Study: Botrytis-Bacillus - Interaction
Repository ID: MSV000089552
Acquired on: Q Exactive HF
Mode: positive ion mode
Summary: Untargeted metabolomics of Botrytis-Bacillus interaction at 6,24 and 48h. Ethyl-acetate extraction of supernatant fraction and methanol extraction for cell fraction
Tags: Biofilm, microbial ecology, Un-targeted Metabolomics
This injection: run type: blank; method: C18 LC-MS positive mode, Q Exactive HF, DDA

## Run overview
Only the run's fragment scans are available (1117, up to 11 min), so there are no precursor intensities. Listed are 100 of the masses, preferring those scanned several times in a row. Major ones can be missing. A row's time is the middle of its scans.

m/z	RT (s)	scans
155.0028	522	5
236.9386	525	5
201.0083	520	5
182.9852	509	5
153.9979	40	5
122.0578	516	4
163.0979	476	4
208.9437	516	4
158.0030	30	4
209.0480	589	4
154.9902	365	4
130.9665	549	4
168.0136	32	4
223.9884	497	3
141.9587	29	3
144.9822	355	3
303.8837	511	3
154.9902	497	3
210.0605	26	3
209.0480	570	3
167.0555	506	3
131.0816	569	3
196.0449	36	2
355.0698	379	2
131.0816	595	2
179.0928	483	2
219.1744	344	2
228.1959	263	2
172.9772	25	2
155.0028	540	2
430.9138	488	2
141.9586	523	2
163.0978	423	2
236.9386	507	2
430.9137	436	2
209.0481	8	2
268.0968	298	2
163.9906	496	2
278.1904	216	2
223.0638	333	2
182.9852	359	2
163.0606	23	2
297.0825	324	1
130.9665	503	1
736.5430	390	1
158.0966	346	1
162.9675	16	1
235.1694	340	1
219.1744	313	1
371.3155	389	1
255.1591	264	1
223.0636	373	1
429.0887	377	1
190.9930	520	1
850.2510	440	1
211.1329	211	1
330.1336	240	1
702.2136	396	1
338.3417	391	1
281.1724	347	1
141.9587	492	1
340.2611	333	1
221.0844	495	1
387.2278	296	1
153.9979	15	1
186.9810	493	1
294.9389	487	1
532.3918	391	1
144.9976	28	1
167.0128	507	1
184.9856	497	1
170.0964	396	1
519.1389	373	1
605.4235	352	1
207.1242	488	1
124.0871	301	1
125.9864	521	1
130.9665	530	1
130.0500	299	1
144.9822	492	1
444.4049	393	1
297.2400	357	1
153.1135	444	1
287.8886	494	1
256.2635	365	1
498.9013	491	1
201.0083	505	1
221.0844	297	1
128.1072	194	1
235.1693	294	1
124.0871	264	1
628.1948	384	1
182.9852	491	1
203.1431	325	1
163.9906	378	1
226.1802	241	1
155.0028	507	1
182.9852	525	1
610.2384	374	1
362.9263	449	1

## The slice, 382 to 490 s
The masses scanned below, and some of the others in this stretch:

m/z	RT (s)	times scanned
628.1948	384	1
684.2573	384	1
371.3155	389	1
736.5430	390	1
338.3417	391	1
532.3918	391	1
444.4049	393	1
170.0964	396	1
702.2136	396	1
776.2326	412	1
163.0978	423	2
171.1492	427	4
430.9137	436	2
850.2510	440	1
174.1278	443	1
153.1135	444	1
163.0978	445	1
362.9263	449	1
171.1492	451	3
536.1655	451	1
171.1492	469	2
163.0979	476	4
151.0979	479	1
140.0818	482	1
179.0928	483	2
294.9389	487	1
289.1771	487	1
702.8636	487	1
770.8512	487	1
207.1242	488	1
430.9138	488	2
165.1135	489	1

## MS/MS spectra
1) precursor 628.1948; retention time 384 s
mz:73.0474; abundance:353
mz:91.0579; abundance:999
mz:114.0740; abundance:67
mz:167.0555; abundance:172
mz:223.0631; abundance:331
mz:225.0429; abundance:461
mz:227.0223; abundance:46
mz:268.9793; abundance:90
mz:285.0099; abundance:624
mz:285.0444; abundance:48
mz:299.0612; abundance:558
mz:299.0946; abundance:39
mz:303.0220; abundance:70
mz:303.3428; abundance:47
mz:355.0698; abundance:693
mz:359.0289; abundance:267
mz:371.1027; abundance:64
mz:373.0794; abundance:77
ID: Reads as siloxane background ion. Estimated probability 0.95.

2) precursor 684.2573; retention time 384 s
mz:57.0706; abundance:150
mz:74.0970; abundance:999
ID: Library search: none. Tentative formulas, best first: C40H39NNaO8+ 0.10.

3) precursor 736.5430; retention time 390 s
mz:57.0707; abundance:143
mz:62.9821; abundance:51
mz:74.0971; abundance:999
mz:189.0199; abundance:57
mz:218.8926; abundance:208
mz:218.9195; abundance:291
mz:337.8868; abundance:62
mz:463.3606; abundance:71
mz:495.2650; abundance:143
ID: Best ion formula, uncertain: C51H71NNaO+. A better scan would help confirm this. Estimated probability 0.86.
Peaks: 57.0707 C4H9+; 74.0971 C4H12N+

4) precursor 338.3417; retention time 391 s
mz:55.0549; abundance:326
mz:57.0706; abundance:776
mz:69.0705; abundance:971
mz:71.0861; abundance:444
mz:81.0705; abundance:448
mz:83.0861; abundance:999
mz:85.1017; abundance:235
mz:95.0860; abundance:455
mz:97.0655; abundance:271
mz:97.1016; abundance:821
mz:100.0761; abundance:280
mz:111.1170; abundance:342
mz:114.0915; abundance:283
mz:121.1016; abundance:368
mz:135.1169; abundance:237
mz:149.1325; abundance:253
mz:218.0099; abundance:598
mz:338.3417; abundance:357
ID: Likely formula C22H43NO ([M+H]+, ion C22H44NO+). Estimated probability 0.92. Likely class: Fatty Acyls.
Peaks: 55.0549 C4H7+; 57.0706 C4H9+; 69.0705 C5H9+; 71.0861 C5H11+; 81.0705 C6H9+; 83.0861 C6H11+; 85.1017 C6H13+; 95.0860 C7H11+; 97.0655 C6H9O+; 97.1016 C7H13+; 100.0761 C5H10NO+; 111.1170 C8H15+; 114.0915 C6H12NO+; 121.1016 C9H13+; 135.1169 C10H15+; 149.1325 C11H17+; 338.3417 C22H44NO+ precursor

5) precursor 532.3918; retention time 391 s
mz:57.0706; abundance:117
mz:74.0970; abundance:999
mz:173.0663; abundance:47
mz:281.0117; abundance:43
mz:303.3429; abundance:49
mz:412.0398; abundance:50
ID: Best ion formula, uncertain: C32H55NO3P+. A better scan would help confirm this. Estimated probability 0.90.
Peaks: 57.0706 C4H9+

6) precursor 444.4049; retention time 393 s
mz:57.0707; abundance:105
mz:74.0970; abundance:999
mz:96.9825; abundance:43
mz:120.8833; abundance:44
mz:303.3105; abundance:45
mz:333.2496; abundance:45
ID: The ion is C26H54NO4+. A better scan would help confirm this. Estimated probability 0.93.
Possible structures for C26H53NO4 [M+H]+ (probability): (1-hydroxy-3-octadecoxypropan-2-yl) N-butylcarbamate, CCCCCCCCCCCCCCCCCCOCC(CO)OC(=O)NCCCC (0.18); something else (0.82)
Peaks: 57.0707 C4H9+; 74.0970 C4H12N+

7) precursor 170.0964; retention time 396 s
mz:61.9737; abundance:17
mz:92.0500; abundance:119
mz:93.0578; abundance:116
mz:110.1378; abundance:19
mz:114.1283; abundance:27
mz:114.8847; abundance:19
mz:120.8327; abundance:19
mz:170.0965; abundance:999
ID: The ion is C12H12N+. Estimated probability 0.98. Likely class: Benzene and substituted derivatives. A better scan would help confirm this.
Peaks: 92.0500 C6H6N+; 93.0578 C6H7N+•; 170.0965 C12H12N+ precursor

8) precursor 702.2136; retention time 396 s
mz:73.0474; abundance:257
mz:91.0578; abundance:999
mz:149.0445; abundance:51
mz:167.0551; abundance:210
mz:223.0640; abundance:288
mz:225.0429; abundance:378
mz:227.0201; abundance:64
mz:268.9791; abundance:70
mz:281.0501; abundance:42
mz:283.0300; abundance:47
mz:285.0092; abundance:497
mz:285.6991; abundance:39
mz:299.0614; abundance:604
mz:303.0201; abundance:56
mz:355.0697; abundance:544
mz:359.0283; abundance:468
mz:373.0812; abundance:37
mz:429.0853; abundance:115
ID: Reads as siloxane background ion. Estimated probability 0.95.

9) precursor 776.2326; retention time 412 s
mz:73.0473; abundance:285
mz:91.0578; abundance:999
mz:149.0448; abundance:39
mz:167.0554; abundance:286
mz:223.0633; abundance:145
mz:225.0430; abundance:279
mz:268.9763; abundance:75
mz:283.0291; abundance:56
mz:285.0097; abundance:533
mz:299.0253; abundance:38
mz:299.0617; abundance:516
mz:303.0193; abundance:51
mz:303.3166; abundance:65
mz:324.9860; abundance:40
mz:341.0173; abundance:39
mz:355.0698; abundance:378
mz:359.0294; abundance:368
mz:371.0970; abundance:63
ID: Reads as siloxane background ion. Estimated probability 0.95.

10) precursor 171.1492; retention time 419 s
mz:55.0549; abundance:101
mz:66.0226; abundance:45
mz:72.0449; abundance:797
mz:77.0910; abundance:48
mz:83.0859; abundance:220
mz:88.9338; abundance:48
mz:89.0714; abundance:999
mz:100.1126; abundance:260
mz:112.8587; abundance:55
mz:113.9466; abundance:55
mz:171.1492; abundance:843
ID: Likely formula C9H18N2O ([M+H]+, ion C9H19N2O+). Estimated probability 0.88.
Possible structures for C9H18N2O [M+H]+ (probability): 3-Cyclohexyl-1,1-dimethylurea, CN(C)C(=O)NC1CCCCC1 (0.27); something else (0.73)
Peaks: 55.0549 C4H7+; 72.0449 C3H6NO+; 83.0859 C6H11+; 89.0714 C3H9N2O+; 100.1126 C6H14N+; 171.1492 C9H19N2O+ precursor

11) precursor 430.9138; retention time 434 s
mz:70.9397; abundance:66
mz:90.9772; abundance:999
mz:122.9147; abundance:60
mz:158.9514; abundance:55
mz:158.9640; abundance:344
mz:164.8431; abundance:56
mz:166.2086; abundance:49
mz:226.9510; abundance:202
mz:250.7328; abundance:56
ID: Reads as salt cluster ion. Estimated probability 0.84.

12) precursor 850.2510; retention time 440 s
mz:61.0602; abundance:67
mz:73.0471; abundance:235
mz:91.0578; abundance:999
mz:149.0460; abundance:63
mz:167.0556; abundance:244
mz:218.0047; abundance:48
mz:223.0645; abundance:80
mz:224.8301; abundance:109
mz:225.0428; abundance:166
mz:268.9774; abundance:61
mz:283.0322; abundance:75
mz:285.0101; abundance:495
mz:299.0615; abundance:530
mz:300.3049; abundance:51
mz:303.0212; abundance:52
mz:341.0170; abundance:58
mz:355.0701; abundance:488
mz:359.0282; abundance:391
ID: Reads as siloxane background ion. Estimated probability 0.95.

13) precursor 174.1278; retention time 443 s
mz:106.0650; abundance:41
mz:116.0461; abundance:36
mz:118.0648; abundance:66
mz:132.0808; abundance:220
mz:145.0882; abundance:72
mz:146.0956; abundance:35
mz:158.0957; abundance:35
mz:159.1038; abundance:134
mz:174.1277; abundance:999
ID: Likely 2,2,4-Trimethyl-1,2-dihydroquinoline, CC1=CC(C)(C)Nc2ccccc21 (C12H15N, [M+H]+). Estimated probability 0.85.
Possible structures for C12H15N [M+H]+ (probability): 2,2,4-Trimethyl-1,2-dihydroquinoline, CC1=CC(C)(C)Nc2ccccc21 (0.85); something else (0.15)
Peaks: 106.0650 C7H8N+; 118.0648 C8H8N+; 132.0808 C9H10N+; 145.0882 C10H11N+•; 159.1038 C11H13N+•; 174.1277 C12H16N+ precursor

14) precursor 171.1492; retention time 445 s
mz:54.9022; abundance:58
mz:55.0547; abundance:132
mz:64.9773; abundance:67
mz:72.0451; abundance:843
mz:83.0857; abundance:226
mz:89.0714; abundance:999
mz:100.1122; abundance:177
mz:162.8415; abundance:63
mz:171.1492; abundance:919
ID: Likely formula C9H18N2O ([M+H]+, ion C9H19N2O+). Estimated probability 0.89.
Possible structures for C9H18N2O [M+H]+ (probability): 3-Cyclohexyl-1,1-dimethylurea, CN(C)C(=O)NC1CCCCC1 (0.28); something else (0.72)
Peaks: 55.0547 C4H7+; 72.0451 C3H6NO+; 83.0857 C6H11+; 89.0714 C3H9N2O+; 100.1122 C6H14N+; 171.1492 C9H19N2O+ precursor

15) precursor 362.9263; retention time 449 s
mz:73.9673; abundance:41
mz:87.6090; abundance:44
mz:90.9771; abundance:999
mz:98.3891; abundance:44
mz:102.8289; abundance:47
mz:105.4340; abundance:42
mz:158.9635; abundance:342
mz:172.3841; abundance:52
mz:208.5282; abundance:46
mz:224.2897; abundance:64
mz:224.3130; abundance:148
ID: Reads as salt cluster ion. A better scan would help confirm this. Estimated probability 0.78.

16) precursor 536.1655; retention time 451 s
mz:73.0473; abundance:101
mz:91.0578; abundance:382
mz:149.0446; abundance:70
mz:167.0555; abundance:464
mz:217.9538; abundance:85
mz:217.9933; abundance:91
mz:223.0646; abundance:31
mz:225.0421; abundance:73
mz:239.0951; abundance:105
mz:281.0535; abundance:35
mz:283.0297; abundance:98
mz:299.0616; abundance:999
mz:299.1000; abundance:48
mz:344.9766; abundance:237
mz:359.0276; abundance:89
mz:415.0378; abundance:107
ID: Reads as siloxane background ion. Estimated probability 0.95.

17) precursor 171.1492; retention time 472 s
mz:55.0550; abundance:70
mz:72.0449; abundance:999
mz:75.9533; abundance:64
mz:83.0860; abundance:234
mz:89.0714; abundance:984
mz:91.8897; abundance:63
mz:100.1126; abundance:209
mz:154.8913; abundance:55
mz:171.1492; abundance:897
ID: Likely formula C9H18N2O ([M+H]+, ion C9H19N2O+). Estimated probability 0.89.
Possible structures for C9H18N2O [M+H]+ (probability): 3-Cyclohexyl-1,1-dimethylurea, CN(C)C(=O)NC1CCCCC1 (0.28); something else (0.72)
Peaks: 55.0550 C4H7+; 72.0449 C3H6NO+; 83.0860 C6H11+; 89.0714 C3H9N2O+; 100.1126 C6H14N+; 171.1492 C9H19N2O+ precursor

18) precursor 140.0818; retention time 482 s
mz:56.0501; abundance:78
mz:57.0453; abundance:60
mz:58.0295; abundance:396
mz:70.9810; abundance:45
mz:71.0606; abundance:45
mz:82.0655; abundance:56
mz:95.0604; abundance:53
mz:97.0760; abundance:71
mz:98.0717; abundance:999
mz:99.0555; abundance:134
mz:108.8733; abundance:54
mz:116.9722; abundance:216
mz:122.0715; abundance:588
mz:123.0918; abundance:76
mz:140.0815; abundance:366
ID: Likely formula C6H9N3O ([M+H]+, ion C6H10N3O+). Estimated probability 0.84.
Peaks: 56.0501 C3H6N+; 57.0453 C2H5N2+; 58.0295 C2H4NO+; 71.0606 C3H7N2+; 82.0655 C5H8N+; 95.0604 C5H7N2+; 97.0760 C5H9N2+; 98.0717 C4H8N3+; 99.0555 C4H7N2O+; 122.0715 C6H8N3+; 140.0815 C6H10N3O+ precursor

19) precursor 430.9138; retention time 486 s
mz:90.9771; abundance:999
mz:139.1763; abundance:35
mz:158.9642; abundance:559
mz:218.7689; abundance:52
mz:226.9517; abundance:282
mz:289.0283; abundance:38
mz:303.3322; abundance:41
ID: Reads as salt cluster ion. Estimated probability 0.84.

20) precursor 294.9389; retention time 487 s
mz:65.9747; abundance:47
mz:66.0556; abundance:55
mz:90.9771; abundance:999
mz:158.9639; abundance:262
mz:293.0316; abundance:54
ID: Reads as salt cluster ion. Estimated probability 0.65.

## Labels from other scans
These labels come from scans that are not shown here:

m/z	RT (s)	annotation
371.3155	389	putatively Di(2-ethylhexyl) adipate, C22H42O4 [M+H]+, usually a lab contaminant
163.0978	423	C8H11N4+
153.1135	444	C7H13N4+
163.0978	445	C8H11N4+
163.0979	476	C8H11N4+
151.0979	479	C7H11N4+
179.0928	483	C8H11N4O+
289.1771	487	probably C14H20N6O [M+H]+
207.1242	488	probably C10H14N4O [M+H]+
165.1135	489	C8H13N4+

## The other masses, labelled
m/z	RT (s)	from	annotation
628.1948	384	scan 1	probably a siloxane background ion
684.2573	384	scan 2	not assigned
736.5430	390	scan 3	tentatively C51H71NNaO+
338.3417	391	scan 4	probably C22H43NO [M+H]+
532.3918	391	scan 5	tentatively C32H55NO3P+
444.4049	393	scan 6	probably C26H54NO4+
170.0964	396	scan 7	probably C12H12N+
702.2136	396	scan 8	probably a siloxane background ion
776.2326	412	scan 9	probably a siloxane background ion
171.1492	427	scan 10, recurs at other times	probably C9H18N2O [M+H]+ (perhaps background, or a peak's tail)
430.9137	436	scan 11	probably a salt cluster ion
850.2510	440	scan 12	probably a siloxane background ion
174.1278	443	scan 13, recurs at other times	likely 2,2,4-Trimethyl-1,2-dihydroquinoline, C12H15N [M+H]+, usually a lab contaminant (perhaps background, or a peak's tail)
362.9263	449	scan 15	probably a salt cluster ion
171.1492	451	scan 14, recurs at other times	probably C9H18N2O [M+H]+ (perhaps background, or a peak's tail)
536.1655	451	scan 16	probably a siloxane background ion
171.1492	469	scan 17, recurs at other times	probably C9H18N2O [M+H]+ (perhaps background, or a peak's tail)
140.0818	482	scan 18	probably C6H9N3O [M+H]+
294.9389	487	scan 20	probably a salt cluster ion
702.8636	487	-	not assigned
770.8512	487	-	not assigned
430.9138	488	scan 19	probably a salt cluster ion